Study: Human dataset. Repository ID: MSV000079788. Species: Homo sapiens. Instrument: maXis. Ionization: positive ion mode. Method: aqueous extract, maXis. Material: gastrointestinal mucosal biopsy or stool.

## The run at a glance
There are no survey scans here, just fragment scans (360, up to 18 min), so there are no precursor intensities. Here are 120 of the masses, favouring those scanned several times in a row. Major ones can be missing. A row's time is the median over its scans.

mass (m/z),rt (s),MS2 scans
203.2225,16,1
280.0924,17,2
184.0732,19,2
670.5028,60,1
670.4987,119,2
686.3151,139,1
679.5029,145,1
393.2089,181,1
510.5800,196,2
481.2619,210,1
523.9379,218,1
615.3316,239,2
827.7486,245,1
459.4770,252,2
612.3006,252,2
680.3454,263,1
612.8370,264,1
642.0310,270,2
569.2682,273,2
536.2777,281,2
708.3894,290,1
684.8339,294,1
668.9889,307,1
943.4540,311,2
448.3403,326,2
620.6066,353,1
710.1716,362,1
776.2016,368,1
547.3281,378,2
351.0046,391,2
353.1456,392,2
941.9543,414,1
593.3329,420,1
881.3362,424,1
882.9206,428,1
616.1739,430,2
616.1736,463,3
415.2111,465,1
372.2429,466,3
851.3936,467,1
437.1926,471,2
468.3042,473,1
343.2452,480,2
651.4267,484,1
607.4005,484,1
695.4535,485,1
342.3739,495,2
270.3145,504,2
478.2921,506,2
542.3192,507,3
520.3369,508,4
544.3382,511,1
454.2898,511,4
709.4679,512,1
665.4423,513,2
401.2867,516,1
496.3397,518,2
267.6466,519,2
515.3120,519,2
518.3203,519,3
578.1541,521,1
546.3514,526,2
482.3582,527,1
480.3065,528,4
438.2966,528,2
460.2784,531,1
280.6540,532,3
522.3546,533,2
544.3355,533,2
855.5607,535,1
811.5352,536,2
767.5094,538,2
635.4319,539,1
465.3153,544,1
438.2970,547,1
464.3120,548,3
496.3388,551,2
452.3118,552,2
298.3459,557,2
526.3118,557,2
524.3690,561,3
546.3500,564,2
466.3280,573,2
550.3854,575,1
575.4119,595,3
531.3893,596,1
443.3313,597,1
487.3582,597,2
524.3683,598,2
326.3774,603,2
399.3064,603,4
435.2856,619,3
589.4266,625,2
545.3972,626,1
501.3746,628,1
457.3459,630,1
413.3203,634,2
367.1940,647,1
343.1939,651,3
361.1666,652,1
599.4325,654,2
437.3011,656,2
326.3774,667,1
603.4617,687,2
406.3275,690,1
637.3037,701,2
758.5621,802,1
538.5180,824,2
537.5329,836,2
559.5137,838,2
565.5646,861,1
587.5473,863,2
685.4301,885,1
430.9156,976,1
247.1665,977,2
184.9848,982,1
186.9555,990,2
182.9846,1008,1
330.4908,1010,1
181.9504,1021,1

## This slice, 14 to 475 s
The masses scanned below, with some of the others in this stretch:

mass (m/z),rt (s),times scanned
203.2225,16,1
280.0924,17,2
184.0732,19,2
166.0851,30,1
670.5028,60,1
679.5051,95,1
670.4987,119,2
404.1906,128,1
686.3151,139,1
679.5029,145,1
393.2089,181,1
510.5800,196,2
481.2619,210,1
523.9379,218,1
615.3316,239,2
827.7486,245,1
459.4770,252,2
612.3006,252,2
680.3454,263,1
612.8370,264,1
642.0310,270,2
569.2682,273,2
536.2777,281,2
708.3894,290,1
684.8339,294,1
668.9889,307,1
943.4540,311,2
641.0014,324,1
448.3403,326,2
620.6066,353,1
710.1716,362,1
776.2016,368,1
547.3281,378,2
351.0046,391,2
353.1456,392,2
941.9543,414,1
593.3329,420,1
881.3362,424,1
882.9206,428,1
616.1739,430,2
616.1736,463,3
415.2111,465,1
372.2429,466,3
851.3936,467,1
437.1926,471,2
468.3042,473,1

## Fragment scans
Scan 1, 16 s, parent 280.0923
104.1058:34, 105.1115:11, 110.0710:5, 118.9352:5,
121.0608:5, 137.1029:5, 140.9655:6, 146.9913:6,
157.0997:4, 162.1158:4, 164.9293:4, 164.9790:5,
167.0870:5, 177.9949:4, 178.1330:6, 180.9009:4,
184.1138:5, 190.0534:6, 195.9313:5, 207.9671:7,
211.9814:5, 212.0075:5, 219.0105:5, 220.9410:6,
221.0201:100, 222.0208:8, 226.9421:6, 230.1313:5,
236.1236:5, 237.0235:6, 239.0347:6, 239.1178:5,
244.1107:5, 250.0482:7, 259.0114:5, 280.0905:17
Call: Neutral losses: C3H9N to 221.0201. Ion formula probably C8H20NNaO6P+.

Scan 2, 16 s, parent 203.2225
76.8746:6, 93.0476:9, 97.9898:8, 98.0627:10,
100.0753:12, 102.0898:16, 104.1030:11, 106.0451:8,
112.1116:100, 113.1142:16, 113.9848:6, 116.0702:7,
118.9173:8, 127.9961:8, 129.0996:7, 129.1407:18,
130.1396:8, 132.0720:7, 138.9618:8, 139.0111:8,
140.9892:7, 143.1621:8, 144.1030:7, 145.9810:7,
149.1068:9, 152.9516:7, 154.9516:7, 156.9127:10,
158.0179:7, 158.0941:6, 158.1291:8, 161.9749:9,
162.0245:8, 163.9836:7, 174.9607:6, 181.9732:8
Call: Ion formula probably C10H27N4+. Much of the strong signal is not assigned to this ion.

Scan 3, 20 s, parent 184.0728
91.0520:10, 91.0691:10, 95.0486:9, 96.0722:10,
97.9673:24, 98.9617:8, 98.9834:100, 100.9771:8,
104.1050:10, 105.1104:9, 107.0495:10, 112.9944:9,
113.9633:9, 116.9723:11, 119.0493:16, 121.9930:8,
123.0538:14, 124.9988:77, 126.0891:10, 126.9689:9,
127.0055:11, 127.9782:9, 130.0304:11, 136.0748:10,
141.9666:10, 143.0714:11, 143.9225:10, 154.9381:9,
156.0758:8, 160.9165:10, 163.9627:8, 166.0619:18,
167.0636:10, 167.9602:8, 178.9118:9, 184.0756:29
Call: Neutral losses: H2O to 166.0619, C3H9N to 124.9988. Ion formula probably C5H15NO4P+.

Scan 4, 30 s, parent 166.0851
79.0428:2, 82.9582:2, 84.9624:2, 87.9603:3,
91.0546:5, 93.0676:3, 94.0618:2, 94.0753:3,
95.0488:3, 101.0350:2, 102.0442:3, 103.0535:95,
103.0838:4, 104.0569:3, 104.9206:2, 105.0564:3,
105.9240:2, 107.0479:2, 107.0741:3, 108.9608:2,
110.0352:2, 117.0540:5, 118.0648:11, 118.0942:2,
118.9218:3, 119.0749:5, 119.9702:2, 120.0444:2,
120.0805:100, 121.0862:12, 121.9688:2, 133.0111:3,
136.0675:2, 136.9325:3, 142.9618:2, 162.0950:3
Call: Neutral losses: CH2O2 to 120.0805. Tentatively Phenylalanine, NC(Cc1ccccc1)C(=O)O (C9H11NO2, [M+H]+).
Structure candidates for C9H11NO2 [M+H]+, most likely first:
  Phenylalanine, NC(Cc1ccccc1)C(=O)O (0.64)
  other (0.36)

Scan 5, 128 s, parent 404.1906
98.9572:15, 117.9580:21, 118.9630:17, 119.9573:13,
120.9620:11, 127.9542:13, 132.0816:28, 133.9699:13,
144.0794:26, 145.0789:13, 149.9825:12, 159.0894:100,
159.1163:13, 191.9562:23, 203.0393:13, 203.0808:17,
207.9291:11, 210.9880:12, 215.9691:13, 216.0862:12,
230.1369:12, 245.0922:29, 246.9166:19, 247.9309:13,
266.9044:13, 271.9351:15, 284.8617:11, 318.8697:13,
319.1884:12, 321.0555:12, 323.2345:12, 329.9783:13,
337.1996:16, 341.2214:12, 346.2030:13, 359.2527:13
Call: Ion formula probably C19H26N5O5+. This scan alone may not settle the call. Much of the strong signal is not assigned to this ion.

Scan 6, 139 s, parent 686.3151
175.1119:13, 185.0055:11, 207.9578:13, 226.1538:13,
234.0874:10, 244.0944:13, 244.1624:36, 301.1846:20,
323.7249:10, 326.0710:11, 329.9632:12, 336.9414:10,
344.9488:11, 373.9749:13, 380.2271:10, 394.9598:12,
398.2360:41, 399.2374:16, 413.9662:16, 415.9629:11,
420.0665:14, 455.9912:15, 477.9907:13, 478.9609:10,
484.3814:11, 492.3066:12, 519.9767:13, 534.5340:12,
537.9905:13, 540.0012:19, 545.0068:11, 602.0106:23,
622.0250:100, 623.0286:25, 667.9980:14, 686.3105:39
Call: The ion is C29H48N7O10S+. This scan alone may not settle the call. Much of the strong signal is not assigned to this ion.

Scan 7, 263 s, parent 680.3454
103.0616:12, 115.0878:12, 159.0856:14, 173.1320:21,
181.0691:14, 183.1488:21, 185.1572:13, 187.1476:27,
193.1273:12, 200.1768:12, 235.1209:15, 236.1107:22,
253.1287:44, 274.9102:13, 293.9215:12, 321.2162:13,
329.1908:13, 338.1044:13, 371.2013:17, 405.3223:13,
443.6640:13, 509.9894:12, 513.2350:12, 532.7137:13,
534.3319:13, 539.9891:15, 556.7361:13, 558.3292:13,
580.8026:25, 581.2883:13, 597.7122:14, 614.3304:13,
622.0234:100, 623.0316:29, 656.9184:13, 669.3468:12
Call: Low-mass fragments fit 173.1320 C13H17+. No formula scored well. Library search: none.

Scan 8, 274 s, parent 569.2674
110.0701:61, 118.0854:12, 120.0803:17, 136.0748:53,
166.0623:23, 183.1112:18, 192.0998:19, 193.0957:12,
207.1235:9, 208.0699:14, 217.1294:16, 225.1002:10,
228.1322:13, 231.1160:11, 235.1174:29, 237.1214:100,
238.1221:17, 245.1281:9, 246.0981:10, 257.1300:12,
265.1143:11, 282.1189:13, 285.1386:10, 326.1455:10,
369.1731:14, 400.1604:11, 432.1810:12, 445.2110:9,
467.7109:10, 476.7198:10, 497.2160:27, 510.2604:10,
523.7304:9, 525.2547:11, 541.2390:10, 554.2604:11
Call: Low-mass fragments fit 120.0803 C8H10N+, 118.0854 C5H12NO2+. Possible markers: 120.0803 (phenylalanine immonium). No formula scored well. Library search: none.

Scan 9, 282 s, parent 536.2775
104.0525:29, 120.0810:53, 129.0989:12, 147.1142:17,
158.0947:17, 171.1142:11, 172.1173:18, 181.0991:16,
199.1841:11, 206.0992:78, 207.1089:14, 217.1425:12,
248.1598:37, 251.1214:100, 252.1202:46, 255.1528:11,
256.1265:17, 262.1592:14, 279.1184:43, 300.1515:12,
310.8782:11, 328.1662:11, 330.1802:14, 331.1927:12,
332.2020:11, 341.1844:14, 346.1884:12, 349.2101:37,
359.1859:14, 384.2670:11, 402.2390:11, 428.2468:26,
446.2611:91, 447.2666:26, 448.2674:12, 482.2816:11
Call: Low-mass fragments fit 172.1173 C6H14N5O+, 120.0810 C8H10N+. Possible markers: 120.0810 (phenylalanine immonium). No formula scored well. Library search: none.

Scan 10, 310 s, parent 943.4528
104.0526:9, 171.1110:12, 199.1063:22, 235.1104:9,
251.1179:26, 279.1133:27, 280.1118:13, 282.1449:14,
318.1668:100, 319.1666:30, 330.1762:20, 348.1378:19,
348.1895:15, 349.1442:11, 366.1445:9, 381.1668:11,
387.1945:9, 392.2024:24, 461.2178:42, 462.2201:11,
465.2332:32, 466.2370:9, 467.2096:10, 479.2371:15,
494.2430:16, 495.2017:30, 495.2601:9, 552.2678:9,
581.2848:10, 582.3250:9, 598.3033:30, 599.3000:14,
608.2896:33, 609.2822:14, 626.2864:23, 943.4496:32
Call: Ion formula probably C45H67N8O12S+.

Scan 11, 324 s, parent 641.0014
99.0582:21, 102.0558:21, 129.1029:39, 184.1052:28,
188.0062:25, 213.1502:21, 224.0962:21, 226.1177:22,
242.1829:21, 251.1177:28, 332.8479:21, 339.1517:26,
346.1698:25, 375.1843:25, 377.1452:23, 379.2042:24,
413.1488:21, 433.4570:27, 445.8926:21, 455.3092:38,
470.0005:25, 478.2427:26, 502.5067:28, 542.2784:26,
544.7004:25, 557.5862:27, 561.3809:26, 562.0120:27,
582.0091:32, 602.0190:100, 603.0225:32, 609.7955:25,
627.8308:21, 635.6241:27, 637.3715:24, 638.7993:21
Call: Low-mass fragments fit 129.1029 C6H13N2O+, 102.0558 C4H8NO2+. No formula scored well. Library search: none.

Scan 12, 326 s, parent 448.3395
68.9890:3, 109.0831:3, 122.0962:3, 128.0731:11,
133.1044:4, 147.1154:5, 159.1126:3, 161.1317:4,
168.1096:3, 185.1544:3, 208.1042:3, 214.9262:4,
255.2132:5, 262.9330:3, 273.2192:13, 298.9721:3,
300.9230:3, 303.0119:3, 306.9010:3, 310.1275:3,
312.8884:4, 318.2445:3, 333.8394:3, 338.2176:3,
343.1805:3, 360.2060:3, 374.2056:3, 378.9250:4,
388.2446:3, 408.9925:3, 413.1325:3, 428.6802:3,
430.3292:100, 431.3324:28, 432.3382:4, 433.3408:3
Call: Neutral losses: H2O to 430.3292. The ion is C27H46NO4+. Class: Steroids and steroid derivatives. This scan alone may not settle the call.

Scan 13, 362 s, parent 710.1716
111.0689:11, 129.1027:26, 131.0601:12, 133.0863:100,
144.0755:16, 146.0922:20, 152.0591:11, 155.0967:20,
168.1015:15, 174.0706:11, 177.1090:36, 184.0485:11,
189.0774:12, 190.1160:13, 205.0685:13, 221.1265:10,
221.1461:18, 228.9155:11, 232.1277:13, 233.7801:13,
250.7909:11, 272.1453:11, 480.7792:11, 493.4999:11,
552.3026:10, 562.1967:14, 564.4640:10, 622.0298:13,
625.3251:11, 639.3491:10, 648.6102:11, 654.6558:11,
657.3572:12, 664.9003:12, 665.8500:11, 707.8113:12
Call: Low-mass fragments fit 144.0755 C5H10N3O2+, 129.1027 C6H13N2O+. No formula scored well. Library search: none.

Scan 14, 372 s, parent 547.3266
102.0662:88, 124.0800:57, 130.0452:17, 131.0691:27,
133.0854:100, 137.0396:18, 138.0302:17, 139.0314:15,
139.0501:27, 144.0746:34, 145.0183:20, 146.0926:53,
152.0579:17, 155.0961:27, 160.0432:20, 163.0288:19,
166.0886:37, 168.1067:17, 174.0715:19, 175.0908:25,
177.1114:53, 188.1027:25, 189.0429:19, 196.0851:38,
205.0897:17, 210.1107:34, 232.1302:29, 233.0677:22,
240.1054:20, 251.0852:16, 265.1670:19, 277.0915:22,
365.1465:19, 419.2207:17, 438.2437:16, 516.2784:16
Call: Tentatively dodecaethylene glycol, OCCOCCOCCOCCOCCOCCOCCOCCOCCOCCOCCOCCO (C24H50O13, [M+H]+).

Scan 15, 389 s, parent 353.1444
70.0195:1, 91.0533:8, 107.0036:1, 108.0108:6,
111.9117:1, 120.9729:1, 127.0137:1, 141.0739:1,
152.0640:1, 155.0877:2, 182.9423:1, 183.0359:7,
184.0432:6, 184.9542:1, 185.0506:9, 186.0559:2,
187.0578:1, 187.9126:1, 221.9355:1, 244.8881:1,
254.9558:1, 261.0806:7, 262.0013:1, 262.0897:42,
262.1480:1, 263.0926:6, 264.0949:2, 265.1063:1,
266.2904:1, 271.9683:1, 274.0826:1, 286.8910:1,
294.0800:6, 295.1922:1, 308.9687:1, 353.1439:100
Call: Tentatively Benzyltriphenylphosphonium, c1ccc(C[P+](c2ccccc2)(c2ccccc2)c2ccccc2)cc1 (C25H22P, [M]+). Class: Benzene and substituted derivatives.
Structure candidates for C25H22P [M]+, most likely first:
  Benzyltriphenylphosphonium, c1ccc(C[P+](c2ccccc2)(c2ccccc2)c2ccccc2)cc1 (0.59)
  other (0.41)

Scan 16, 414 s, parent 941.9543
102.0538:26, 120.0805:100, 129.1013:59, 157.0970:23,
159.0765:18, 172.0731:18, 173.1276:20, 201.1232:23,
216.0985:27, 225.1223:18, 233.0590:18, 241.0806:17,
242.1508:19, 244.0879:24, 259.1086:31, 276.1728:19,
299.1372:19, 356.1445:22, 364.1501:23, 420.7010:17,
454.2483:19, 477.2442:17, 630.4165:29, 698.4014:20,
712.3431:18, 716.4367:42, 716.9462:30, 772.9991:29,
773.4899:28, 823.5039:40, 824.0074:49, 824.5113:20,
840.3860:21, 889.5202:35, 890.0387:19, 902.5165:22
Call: Low-mass fragments fit 120.0805 C8H10N+, 102.0538 C4H8NO2+. Possible markers: 120.0805 (phenylalanine immonium). No formula scored well. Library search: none.

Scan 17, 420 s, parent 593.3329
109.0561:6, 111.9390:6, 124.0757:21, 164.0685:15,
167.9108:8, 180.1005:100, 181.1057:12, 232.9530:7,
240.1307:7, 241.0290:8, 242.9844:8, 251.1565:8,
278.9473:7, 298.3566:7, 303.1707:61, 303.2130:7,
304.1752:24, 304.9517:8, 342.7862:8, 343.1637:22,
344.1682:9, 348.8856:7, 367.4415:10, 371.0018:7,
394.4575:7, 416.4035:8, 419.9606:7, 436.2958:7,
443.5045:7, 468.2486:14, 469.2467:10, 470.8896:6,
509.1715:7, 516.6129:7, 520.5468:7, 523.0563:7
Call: C33H45N4O6+; most likely C33H44N4O6 as [M+H]+. No structure assigned.
Structure candidates for C33H44N4O6 [M+H]+, most likely first:
  Urobilinogen, CCC1=C(C)C(Cc2[nH]c(Cc3[nH]c(CC4NC(=O)C(C)=C4CC)c(C)c3CCC(=O)O)c(CCC(=O)O)c2C)NC1=O (0.47)
  CCC1=C(C)C(Cc2[nH]c(Cc3[nH]c(C=C4NC(=O)C(C)C4CC)c(C)c3CCC(=O)O)c(CCC(=O)O)c2C)NC1=O (0.04)
  CCC1=C(C)C(Cc2[nH]c(Cc3[nH]c(CC4NC(=O)C(CC)=C4C)c(C)c3CCC(=O)O)c(CCC(=O)O)c2C)NC1=O (0.04)
  other (0.45)

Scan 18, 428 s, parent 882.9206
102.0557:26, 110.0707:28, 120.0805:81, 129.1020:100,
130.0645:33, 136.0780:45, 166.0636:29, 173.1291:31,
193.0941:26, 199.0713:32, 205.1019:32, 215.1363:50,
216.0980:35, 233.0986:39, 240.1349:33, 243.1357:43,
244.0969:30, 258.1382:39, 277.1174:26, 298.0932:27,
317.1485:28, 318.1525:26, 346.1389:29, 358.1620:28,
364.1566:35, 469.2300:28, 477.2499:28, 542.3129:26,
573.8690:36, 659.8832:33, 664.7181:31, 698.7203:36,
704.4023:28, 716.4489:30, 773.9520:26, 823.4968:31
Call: Low-mass fragments fit 130.0645 C9H8N+, 120.0805 C8H10N+, 102.0557 C4H8NO2+. Possible markers: 130.0645 (indole methylene), 120.0805 (phenylalanine immonium). No formula scored well. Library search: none.

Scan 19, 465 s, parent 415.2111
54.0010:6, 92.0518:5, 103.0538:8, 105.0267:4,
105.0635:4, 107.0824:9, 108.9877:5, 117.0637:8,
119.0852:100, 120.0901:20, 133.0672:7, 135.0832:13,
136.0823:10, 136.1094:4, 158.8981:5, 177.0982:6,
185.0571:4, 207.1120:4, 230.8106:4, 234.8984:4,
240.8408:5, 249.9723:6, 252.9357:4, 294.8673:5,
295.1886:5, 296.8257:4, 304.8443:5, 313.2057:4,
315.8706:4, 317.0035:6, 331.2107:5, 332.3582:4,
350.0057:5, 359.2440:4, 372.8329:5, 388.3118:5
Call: C24H31O6+; most likely C24H30O6 as [M+H]+. No structure assigned.

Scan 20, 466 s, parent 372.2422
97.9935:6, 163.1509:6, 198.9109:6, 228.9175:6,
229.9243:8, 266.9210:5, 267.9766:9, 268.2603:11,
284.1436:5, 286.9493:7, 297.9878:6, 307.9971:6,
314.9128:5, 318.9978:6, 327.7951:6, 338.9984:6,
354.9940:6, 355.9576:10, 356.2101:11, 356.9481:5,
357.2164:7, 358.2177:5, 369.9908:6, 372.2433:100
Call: The ion is C25H30N3+. This scan alone may not settle the call.

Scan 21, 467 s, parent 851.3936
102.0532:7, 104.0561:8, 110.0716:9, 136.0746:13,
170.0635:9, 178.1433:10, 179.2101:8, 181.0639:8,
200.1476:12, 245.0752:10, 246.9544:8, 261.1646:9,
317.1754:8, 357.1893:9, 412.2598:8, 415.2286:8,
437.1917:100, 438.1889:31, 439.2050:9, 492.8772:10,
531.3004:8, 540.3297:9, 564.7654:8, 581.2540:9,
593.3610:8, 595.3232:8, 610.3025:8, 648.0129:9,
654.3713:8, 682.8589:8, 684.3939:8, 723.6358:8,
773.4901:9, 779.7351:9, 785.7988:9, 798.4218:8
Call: Elutes with scan 19, and together they fit one molecule, C24H30O6, as [M+H]+ there and [2M+Na]+ here. So this ion is probably C48H60NaO12+.

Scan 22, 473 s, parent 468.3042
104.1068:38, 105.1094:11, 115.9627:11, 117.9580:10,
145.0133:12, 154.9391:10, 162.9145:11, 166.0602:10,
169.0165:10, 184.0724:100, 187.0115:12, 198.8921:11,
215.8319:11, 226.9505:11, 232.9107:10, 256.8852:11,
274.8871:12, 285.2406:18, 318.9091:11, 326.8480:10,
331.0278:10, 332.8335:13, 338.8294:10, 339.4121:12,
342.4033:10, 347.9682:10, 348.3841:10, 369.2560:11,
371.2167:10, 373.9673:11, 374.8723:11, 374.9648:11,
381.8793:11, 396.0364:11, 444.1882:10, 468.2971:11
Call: Ion formula probably C22H47NO7P+.

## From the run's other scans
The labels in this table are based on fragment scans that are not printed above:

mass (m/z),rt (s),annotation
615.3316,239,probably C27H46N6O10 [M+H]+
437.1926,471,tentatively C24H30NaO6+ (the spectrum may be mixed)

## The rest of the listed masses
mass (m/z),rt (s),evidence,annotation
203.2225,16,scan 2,tentatively C10H27N4+ (the spectrum may be mixed)
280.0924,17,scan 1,tentatively C8H20NNaO6P+
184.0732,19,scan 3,tentatively C5H15NO4P+
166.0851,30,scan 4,"tentatively Phenylalanine, C9H11NO2 [M+H]+"
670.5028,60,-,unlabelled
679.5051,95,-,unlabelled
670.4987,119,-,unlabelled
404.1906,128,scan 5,tentatively C19H26N5O5+ (the spectrum may be mixed)
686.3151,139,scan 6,probably C29H48N7O10S+ (the spectrum may be mixed)
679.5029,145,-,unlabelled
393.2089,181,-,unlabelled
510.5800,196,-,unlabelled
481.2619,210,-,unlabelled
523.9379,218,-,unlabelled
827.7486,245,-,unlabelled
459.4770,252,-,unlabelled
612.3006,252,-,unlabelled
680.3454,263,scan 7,unlabelled
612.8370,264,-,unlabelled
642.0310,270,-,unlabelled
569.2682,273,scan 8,unlabelled
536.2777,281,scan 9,unlabelled
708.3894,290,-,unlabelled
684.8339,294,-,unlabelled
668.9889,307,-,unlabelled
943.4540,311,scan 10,tentatively C45H67N8O12S+
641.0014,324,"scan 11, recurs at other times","unlabelled (perhaps background, or a peak's tail)"
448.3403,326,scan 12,probably C27H46NO4+
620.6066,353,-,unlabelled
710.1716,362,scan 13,unlabelled
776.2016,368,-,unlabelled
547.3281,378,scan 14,"tentatively dodecaethylene glycol, C24H50O13 [M+H]+, usually a lab contaminant"
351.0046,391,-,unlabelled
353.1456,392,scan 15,"tentatively Benzyltriphenylphosphonium, C25H22P [M]+, usually a lab contaminant"
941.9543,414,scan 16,unlabelled
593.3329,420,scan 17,probably C33H44N4O6 [M+H]+
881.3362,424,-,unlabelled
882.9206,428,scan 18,unlabelled
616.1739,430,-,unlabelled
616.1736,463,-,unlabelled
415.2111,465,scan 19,probably C24H30O6 [M+H]+
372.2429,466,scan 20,probably C25H30N3+
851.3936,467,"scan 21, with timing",probably [2M+Na]+ of the molecule that gives 415.2111 (C24H30O6)
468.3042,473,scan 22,tentatively C22H47NO7P+

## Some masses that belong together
- At 465 s, 2 masses probably come from one molecule, C24H30O6: 415.2111 [M+H]+ and 851.3936 [2M+Na]+.